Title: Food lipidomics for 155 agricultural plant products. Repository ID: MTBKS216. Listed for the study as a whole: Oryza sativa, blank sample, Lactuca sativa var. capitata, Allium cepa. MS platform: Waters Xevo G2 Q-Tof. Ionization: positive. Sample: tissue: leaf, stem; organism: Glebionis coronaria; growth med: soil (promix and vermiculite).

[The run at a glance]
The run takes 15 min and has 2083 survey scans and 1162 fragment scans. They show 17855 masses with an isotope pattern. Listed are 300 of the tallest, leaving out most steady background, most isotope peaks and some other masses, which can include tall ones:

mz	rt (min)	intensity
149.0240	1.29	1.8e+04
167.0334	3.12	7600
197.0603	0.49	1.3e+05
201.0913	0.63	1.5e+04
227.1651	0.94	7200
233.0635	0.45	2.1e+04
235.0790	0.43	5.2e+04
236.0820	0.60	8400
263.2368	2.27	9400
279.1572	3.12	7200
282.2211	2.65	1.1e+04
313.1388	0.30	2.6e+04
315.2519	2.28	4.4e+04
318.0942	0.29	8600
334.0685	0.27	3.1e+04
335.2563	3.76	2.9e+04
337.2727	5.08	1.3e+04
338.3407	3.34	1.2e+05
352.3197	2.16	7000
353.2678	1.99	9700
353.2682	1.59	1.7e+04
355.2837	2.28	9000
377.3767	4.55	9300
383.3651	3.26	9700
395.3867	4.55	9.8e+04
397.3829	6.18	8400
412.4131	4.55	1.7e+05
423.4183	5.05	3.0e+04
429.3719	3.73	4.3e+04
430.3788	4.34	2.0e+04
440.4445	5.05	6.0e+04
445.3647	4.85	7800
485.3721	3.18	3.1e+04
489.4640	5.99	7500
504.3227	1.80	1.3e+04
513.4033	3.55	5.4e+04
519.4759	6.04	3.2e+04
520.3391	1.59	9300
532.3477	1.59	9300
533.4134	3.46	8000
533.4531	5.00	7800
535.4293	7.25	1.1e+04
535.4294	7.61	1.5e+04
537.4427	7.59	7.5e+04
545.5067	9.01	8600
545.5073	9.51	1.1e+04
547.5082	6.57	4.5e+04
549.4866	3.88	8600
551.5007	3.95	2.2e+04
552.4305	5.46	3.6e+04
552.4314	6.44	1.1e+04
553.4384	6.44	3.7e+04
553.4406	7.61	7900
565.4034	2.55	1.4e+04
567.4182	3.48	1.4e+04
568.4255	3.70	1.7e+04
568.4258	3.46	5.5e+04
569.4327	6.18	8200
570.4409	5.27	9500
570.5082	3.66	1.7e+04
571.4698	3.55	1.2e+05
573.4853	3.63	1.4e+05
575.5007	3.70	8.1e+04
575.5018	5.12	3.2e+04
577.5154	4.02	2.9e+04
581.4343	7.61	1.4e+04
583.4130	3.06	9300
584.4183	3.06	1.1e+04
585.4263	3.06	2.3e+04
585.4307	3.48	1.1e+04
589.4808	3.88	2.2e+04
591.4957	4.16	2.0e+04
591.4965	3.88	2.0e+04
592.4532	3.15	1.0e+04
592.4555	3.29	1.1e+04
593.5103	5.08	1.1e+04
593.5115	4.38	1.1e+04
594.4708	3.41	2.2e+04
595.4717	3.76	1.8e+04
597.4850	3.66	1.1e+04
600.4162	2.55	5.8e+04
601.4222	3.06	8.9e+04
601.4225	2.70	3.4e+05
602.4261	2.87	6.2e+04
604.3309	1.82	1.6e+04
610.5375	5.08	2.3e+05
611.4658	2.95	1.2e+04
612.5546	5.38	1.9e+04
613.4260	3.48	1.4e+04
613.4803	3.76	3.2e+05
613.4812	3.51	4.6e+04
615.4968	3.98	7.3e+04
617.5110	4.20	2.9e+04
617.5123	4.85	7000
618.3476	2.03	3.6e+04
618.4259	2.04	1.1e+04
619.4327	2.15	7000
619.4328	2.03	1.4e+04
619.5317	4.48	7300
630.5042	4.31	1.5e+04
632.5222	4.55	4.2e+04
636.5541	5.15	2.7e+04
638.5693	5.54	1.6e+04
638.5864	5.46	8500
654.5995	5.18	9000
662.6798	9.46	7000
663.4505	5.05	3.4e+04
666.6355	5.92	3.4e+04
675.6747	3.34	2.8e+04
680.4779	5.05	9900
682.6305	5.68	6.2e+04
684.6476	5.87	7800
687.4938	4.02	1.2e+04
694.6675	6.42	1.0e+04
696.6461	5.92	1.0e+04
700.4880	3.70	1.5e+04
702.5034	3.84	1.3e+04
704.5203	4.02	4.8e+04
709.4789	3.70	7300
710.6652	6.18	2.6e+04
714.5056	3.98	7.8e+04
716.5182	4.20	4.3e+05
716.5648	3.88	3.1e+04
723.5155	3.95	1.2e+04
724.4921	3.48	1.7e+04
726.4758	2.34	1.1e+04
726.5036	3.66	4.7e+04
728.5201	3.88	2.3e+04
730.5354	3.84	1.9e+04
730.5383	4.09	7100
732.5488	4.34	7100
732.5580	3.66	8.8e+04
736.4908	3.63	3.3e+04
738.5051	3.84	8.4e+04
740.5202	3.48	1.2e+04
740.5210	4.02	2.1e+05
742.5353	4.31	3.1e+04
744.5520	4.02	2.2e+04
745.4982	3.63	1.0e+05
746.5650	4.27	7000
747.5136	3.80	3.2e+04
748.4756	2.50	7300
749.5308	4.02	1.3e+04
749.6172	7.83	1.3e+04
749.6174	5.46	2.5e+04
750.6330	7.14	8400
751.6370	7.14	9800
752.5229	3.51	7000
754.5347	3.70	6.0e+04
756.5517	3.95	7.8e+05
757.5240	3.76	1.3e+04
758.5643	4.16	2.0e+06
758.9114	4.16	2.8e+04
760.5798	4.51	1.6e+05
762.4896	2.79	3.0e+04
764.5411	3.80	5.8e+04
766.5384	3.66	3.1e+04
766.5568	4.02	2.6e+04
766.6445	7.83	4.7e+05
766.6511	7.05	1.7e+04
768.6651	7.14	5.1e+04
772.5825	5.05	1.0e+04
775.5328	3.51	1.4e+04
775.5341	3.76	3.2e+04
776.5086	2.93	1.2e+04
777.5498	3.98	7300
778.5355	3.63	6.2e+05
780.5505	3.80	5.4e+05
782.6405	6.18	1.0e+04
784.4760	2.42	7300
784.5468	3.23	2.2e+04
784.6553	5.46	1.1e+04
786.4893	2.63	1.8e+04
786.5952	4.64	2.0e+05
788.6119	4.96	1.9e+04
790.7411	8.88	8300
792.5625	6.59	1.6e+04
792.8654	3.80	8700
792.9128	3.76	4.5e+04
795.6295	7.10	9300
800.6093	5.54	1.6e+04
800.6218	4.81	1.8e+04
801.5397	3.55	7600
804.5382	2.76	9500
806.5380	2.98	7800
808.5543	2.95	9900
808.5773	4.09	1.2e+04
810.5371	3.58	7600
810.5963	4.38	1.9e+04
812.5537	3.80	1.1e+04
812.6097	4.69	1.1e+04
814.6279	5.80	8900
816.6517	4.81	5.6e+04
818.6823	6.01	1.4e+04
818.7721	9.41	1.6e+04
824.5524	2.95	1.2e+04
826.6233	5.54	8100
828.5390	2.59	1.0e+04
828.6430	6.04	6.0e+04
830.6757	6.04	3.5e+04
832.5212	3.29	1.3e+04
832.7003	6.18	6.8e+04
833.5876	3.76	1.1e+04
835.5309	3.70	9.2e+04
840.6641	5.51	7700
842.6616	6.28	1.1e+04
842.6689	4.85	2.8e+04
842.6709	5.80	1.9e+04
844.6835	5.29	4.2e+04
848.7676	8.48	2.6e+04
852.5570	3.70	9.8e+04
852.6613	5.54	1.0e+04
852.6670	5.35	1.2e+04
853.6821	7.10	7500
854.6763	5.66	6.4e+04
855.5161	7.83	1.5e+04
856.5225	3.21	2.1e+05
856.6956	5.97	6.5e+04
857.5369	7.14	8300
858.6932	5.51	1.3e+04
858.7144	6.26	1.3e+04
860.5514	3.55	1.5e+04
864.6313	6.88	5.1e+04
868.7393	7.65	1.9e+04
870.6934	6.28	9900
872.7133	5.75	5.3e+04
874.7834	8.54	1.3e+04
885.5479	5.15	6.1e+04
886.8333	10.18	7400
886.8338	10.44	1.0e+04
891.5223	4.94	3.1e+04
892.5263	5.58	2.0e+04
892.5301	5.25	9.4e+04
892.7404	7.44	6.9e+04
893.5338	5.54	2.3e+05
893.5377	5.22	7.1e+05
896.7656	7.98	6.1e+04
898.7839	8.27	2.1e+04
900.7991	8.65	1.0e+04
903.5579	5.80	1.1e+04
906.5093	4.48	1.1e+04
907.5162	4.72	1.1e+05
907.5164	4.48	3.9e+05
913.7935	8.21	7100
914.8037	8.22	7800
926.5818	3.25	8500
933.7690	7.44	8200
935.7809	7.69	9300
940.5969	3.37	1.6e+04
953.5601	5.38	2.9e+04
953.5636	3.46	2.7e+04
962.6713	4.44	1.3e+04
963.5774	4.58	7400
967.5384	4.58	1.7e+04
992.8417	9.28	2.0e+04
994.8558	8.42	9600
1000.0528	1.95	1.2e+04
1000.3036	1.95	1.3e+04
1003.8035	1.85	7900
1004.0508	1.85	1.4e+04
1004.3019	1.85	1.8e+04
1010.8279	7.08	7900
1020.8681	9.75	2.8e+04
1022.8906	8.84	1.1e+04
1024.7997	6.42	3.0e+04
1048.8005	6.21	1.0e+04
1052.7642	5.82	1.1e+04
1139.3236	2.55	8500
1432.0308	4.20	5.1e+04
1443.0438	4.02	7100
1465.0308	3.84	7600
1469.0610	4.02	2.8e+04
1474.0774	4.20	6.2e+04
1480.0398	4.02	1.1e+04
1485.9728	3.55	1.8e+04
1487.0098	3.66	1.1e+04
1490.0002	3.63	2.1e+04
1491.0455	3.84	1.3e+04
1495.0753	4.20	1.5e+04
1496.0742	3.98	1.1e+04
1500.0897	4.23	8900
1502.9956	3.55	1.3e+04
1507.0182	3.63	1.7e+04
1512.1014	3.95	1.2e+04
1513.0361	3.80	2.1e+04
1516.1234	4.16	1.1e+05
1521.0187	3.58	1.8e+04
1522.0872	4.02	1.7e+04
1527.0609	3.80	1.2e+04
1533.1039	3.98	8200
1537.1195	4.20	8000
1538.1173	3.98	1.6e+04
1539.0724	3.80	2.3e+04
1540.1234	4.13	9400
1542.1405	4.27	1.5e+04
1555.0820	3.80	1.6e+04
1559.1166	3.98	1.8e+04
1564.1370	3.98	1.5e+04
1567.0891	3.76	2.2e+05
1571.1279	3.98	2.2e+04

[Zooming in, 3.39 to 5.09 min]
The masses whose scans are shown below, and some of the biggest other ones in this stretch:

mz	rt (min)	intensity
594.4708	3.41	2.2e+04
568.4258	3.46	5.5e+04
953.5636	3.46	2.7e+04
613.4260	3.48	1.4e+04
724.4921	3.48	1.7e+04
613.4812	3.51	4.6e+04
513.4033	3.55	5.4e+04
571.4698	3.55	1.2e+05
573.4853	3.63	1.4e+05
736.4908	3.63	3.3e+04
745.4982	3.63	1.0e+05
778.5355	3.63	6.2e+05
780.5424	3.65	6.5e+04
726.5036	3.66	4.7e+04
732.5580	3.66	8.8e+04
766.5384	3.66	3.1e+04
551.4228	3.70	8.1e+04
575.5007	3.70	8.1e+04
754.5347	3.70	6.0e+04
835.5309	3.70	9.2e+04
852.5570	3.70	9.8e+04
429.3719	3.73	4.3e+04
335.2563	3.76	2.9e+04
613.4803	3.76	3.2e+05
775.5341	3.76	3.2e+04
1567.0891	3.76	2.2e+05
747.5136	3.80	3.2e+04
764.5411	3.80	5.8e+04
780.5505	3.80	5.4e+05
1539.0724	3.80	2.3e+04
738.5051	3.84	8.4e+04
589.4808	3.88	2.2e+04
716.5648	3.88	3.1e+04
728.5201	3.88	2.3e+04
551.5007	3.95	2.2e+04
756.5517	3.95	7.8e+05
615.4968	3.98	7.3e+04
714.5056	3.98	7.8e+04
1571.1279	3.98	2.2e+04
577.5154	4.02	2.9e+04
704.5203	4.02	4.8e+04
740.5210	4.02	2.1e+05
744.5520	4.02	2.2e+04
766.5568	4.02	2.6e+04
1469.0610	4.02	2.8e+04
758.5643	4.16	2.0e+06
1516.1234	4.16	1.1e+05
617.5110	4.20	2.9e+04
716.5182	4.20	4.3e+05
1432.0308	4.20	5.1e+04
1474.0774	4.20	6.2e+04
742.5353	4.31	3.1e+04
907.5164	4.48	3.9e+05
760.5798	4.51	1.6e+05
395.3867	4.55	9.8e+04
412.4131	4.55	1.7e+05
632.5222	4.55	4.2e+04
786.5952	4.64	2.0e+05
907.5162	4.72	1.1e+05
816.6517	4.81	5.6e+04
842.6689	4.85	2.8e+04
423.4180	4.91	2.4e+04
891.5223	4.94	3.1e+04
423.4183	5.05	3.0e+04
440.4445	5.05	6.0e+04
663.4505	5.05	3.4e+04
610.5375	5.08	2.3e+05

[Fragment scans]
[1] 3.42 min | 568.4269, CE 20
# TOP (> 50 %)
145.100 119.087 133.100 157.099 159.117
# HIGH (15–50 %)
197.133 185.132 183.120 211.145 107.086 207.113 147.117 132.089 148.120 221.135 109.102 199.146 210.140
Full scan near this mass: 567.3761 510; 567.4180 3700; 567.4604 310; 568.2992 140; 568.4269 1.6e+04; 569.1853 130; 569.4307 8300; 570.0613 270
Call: Small ions: 109.102 C8H13+, 107.086 C8H11+.

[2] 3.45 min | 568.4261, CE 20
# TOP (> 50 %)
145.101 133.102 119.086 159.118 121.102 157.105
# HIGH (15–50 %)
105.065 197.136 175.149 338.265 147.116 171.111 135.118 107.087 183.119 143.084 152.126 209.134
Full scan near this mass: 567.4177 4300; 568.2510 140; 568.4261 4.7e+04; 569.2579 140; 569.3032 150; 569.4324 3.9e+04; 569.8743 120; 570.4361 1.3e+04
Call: Small ions: 135.118 C10H15+, 133.102 C10H13+, 121.102 C9H13+, 107.087 C8H11+.

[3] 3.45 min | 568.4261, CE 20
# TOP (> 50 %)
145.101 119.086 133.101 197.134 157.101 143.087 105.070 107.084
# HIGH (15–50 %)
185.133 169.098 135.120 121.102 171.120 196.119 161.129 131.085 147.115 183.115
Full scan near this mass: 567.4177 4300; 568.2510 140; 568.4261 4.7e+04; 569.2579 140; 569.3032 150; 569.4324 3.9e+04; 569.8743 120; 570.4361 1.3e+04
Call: Small ions: 121.102 C9H13+, 119.086 C9H11+.

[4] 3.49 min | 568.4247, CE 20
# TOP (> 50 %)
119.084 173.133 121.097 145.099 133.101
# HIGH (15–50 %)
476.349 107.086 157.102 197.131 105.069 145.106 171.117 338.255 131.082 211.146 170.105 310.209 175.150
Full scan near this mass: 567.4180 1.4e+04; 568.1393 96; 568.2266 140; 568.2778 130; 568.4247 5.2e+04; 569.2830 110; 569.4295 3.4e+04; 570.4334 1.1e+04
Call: Small ions: 107.086 C8H11+.

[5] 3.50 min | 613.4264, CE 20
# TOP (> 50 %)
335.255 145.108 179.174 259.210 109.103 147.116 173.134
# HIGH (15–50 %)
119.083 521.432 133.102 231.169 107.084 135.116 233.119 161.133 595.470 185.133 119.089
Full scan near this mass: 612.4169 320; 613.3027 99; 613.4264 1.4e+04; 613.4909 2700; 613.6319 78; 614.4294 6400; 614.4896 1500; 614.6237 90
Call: Small ions: 133.102 C10H13+, 109.103 C8H13+.

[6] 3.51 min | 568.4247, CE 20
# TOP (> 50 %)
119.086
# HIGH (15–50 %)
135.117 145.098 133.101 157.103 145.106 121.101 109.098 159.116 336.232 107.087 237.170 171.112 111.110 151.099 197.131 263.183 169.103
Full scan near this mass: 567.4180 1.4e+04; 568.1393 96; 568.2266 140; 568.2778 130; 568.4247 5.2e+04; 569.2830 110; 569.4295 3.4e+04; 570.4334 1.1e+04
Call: Small ions: 119.086 C9H11+, 107.087 C8H11+.

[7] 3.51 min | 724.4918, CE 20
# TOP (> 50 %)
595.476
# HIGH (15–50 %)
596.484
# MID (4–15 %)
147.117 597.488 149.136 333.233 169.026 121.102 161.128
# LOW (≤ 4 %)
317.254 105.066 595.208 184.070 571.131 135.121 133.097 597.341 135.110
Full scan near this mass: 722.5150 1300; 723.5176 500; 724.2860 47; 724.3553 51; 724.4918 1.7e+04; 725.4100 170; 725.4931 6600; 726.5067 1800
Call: The ion is C40H71NO8P+. Likely class: Glycerophospholipids.
Assigned peaks: 121.102 C9H13+; 147.117 C11H15+; 169.026 C4H10O5P+

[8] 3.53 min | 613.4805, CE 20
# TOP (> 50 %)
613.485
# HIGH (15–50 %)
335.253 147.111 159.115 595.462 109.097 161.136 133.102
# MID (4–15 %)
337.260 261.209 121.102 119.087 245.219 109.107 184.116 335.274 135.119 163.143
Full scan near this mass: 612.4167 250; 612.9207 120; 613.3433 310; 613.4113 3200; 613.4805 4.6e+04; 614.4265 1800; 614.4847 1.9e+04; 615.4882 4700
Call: Tentative composition C39H65O5+. This spectrum alone may not be enough to confirm it.

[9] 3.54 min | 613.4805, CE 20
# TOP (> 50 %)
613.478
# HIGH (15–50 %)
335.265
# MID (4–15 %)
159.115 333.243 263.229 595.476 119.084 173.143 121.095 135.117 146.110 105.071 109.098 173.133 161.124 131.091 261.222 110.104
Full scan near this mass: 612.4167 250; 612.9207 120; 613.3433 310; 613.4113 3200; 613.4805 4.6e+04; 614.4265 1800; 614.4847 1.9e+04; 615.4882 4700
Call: Tentative composition C39H65O5+.

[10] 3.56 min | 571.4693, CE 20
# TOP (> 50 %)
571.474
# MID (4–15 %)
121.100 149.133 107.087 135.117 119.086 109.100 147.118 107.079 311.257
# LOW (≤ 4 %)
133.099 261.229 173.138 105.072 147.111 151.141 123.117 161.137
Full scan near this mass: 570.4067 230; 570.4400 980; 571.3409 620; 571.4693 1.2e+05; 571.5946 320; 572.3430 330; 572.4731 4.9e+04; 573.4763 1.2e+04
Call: Tentative composition C37H63O4+.
Assigned peaks: 107.087 C8H11+; 109.100 C8H13+; 119.086 C9H11+; 121.100 C9H13+; 123.117 C9H15+; 135.117 C10H15+; 147.118 C11H15+; 149.133 C11H17+; 311.257 C19H35O3+; 571.474 C37H63O4+ (precursor)

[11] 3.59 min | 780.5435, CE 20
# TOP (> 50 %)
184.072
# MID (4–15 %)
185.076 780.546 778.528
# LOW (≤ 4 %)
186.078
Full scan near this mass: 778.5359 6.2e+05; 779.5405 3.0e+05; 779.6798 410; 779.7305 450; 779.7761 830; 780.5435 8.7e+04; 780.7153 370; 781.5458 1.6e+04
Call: Likely the lipid PC 36:6 (C44H76NO8P, [M+H]+). The selected precursor is its M+2 isotope peak.

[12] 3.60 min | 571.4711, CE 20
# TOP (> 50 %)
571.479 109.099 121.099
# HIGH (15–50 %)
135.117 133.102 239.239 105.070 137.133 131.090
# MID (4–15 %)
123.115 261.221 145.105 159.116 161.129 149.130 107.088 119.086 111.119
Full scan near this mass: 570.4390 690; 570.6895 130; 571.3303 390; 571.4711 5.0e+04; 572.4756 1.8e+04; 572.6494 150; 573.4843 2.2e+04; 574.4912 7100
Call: Tentative composition C37H63O4+.

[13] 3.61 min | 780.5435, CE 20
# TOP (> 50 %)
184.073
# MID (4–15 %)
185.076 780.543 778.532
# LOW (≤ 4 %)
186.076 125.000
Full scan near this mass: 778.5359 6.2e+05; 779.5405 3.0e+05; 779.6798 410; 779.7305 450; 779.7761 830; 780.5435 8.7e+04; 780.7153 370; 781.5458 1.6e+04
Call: Likely the lipid PC 36:6 (C44H76NO8P, [M+H]+). The selected precursor is its M+2 isotope peak.

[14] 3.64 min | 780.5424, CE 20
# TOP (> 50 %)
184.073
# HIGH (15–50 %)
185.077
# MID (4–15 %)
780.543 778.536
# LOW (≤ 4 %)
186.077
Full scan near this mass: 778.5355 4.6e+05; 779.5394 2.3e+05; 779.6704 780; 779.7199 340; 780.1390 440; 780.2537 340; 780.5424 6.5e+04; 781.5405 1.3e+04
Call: Likely the lipid PC 36:6 (C44H76NO8P, [M+H]+). The selected precursor is its M+2 isotope peak.

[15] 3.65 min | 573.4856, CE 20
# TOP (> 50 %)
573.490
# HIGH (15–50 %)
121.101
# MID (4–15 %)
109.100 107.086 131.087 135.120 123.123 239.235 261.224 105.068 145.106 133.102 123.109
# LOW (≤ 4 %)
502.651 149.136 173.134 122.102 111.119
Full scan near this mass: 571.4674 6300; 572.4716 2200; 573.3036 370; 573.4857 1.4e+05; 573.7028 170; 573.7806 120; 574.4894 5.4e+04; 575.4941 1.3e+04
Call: Tentative composition C37H65O4+.
Assigned peaks: 107.086 C8H11+; 109.100 C8H13+; 121.101 C9H13+; 131.087 C10H11+; 133.102 C10H13+; 173.134 C13H17+; 239.235 C16H31O+; 261.224 C18H29O+; 573.490 C37H65O4+ (precursor)

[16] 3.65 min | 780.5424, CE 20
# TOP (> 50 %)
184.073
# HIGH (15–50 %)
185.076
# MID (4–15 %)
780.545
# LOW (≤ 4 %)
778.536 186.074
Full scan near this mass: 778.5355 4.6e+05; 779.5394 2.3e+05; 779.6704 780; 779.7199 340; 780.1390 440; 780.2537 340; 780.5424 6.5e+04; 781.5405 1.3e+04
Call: Likely the lipid PC 36:6 (C44H76NO8P, [M+H]+). The selected precursor is its M+2 isotope peak.

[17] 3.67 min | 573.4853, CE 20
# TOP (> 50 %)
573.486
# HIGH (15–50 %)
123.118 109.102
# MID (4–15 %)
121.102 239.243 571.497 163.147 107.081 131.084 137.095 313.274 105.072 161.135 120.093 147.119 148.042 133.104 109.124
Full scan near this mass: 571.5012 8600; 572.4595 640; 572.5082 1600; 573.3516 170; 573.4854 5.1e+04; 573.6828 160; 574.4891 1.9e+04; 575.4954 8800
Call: Tentative composition C37H65O4+. A better scan would help confirm this.

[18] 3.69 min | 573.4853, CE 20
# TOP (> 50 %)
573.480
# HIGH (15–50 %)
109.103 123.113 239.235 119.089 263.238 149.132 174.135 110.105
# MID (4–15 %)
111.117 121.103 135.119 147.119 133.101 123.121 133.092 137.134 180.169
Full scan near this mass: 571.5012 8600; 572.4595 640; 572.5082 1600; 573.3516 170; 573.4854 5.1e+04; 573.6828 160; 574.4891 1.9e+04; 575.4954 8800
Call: Small ions: 137.134 C10H17+, 121.103 C9H13+, 111.117 C8H15+.

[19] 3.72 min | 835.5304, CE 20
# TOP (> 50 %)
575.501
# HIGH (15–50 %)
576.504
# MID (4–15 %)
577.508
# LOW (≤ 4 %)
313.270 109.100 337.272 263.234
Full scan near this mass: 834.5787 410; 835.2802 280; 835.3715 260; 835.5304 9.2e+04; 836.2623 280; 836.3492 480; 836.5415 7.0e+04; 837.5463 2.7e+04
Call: A weak lead: PI 34:2, C43H79O13P, [M+H]+.

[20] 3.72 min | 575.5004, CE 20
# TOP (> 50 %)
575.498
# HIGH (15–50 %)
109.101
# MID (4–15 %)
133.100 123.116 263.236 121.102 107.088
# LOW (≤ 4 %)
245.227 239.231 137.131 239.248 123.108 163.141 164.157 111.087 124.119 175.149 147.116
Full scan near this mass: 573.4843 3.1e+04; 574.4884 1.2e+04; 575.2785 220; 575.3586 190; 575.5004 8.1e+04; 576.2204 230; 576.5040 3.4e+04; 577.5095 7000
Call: Comes out with scan 19, which has this ion among its fragments, so it may be a piece formed before the scan. Going by this scan only: Small ions: 121.102 C9H13+.

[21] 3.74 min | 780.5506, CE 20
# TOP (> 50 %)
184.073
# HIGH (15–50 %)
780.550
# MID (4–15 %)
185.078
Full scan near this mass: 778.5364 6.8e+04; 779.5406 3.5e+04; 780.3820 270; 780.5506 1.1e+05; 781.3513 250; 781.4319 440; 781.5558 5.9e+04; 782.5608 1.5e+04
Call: Ion C44H79NO8P+, likely [M+H]+ of C44H78NO8P; structure open. Likely class: Glycerophospholipids. A better scan would help confirm this.
Assigned peaks: 184.073 C5H15NO4P+; 780.550 C44H79NO8P+ (precursor)

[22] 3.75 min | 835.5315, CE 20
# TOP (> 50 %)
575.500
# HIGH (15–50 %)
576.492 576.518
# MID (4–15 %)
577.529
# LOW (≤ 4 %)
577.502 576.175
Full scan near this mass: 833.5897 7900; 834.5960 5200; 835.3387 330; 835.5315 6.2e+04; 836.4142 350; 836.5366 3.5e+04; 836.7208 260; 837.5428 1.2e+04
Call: Ion C43H80O13P+, likely [M+H]+ of C43H79O13P; structure open. Likely class: Glycerophospholipids.

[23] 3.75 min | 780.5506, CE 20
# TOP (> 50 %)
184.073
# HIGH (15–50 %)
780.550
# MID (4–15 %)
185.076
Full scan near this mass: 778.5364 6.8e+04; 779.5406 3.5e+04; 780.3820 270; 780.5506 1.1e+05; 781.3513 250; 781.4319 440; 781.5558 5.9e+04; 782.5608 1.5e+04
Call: Ion C44H79NO8P+, likely [M+H]+ of C44H78NO8P; structure open. Likely class: Glycerophospholipids. A better scan would help confirm this.
Assigned peaks: 184.073 C5H15NO4P+; 780.550 C44H79NO8P+ (precursor)

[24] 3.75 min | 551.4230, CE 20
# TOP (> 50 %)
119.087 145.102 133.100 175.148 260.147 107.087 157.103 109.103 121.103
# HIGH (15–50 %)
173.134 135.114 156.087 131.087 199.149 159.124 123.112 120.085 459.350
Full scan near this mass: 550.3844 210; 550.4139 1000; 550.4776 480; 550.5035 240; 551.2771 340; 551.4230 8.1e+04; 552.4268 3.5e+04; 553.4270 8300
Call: Tentative composition C40H55O+. Much of the strong signal is not assigned to this ion.

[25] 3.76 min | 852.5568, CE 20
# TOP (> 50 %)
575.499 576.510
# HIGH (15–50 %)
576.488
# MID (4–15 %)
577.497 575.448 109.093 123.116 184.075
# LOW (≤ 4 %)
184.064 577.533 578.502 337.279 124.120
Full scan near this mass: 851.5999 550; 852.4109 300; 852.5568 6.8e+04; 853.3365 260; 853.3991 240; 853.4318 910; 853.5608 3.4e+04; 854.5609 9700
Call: Elutes with scan 19, and the two masses fit one molecule, C43H79O13P, as [M+H]+ there and [M+NH4]+ here. The ion is then C43H83NO13P+.
Assigned peaks: 123.116 C9H15+

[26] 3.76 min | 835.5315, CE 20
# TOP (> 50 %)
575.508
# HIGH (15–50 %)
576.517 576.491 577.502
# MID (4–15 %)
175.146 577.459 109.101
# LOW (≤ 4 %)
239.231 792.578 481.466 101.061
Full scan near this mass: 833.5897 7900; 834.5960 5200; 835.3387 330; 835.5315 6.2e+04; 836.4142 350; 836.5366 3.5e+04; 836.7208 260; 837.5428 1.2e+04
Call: Ion C43H80O13P+, likely [M+H]+ of C43H79O13P; structure open. Likely class: Glycerophospholipids. A better scan would help confirm this.
Assigned peaks: 109.101 C8H13+; 175.146 C13H19+; 575.508 C37H67O4+; 577.459 C32H66O6P+

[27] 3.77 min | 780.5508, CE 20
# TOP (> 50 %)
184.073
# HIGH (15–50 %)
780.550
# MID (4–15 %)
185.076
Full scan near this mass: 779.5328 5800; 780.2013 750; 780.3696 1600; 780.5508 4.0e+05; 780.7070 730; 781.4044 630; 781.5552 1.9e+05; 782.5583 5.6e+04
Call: Ion C44H79NO8P+, likely [M+H]+ of C44H78NO8P; structure open. Likely class: Glycerophospholipids. A better scan would help confirm this.
Assigned peaks: 184.073 C5H15NO4P+; 780.550 C44H79NO8P+ (precursor)

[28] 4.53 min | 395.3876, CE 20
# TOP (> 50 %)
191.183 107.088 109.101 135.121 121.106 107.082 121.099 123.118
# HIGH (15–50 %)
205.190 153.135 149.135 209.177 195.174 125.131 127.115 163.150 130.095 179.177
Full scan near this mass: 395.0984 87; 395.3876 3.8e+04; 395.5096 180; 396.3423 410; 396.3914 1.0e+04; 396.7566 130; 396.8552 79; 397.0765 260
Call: Tentative composition C26H51O2+. A better scan would help confirm this. Much of the strong signal is not assigned to this ion.

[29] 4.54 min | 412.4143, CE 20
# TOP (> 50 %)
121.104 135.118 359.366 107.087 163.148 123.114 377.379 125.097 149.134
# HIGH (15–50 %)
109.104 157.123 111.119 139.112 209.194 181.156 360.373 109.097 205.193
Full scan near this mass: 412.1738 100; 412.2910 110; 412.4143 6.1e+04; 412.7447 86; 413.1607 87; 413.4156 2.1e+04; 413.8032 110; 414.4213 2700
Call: Appears at about the same time as scan 28, and the two masses fit one molecule, C26H50O2, as [M+H]+ there and [M+NH4]+ here. The ion is then C26H54NO2+.
Assigned peaks: 107.087 C8H11+; 125.097 C8H13O+; 135.118 C10H15+; 139.112 C9H15O+; 157.123 C9H17O2+; 163.148 C12H19+; 205.193 C15H25+; 359.366 C26H47+; 377.379 C26H49O+

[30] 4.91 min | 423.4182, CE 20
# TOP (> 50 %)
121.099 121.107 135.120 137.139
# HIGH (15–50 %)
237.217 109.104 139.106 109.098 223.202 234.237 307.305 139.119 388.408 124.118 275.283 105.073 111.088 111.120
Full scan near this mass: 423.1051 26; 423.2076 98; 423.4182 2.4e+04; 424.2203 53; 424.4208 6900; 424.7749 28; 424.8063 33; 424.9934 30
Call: No annotation.

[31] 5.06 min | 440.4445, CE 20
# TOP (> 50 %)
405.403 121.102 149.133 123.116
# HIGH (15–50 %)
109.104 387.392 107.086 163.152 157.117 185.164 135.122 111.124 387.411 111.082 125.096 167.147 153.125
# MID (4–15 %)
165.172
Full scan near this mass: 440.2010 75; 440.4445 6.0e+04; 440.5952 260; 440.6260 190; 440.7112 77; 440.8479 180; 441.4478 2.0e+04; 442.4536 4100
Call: Small ions: 149.133 C11H17+, 121.102 C9H13+, 111.082 C7H11O+, 107.086 C8H11+.

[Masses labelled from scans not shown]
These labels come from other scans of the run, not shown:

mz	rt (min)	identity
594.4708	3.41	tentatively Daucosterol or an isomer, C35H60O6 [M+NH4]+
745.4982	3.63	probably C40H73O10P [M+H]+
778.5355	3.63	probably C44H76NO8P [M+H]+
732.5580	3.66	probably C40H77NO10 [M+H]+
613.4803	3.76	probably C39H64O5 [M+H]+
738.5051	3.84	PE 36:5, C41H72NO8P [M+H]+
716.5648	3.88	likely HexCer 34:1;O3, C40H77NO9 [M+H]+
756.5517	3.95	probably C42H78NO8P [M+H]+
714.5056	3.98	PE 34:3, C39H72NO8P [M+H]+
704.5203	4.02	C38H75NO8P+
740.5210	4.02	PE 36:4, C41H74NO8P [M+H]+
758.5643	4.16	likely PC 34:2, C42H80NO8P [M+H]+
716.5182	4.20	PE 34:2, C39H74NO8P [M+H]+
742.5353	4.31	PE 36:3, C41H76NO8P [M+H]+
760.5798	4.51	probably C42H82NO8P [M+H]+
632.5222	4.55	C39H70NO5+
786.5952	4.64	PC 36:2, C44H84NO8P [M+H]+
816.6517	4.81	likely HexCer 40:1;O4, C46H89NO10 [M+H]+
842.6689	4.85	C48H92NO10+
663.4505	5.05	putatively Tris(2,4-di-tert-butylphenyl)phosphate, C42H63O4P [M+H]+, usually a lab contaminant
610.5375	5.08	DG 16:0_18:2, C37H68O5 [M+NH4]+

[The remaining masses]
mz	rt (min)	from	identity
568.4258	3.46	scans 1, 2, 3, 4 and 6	unlabelled
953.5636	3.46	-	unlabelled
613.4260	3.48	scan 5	unlabelled
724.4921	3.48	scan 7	C40H71NO8P+
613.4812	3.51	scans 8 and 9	tentatively C39H65O5+
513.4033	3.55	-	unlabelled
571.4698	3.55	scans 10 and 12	tentatively C37H63O4+
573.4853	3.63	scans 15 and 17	tentatively C37H65O4+
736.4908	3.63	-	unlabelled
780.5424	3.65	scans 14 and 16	perhaps an isotope peak of C44H77NO8P+
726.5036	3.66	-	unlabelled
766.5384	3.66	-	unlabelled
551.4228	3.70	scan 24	tentatively C40H55O+ (the spectrum may be mixed)
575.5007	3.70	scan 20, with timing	probably an in-source fragment of the molecule that gives 835.5309 (tentatively PI 34:2)
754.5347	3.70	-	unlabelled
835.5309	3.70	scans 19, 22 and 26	tentatively PI 34:2, C43H79O13P [M+H]+
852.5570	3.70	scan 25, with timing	probably [M+NH4]+ of the molecule that gives 835.5309 (tentatively PI 34:2)
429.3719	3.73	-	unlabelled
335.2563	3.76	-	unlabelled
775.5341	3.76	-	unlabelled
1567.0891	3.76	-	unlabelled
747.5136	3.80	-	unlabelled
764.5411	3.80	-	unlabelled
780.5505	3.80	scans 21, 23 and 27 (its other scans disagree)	probably C44H78NO8P [M+H]+
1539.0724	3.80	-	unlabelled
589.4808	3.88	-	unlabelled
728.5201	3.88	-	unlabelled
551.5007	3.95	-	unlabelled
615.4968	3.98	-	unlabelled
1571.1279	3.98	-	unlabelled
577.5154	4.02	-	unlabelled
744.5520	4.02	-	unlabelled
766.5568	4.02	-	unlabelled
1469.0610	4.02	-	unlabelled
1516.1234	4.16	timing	probably [2M+H]+ of the molecule that gives 758.5643 (likely PC 34:2)
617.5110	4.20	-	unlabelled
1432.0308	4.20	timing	probably [2M+H]+ of the molecule that gives 716.5182 (PE 34:2)
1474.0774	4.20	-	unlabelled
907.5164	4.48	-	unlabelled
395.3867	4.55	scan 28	tentatively C26H51O2+ (the spectrum may be mixed)
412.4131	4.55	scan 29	tentatively C26H54NO2+
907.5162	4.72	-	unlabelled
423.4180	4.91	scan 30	unlabelled
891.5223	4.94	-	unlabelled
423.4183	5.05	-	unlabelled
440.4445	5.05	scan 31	unlabelled

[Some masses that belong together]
- At 3.70 min, 3 masses probably come from one molecule, tentatively PI 34:2 (C43H79O13P): 835.5309 [M+H]+, 852.5570 [M+NH4]+ and 575.5007 fragment.
- At 4.16 min, 2 masses probably come from one molecule, likely PC 34:2 (C42H80NO8P): 758.5643 [M+H]+ and 1516.1234 [2M+H]+.
- At 4.20 min, 2 masses probably come from one molecule, PE 34:2 (C39H74NO8P): 716.5182 [M+H]+ and 1432.0308 [2M+H]+.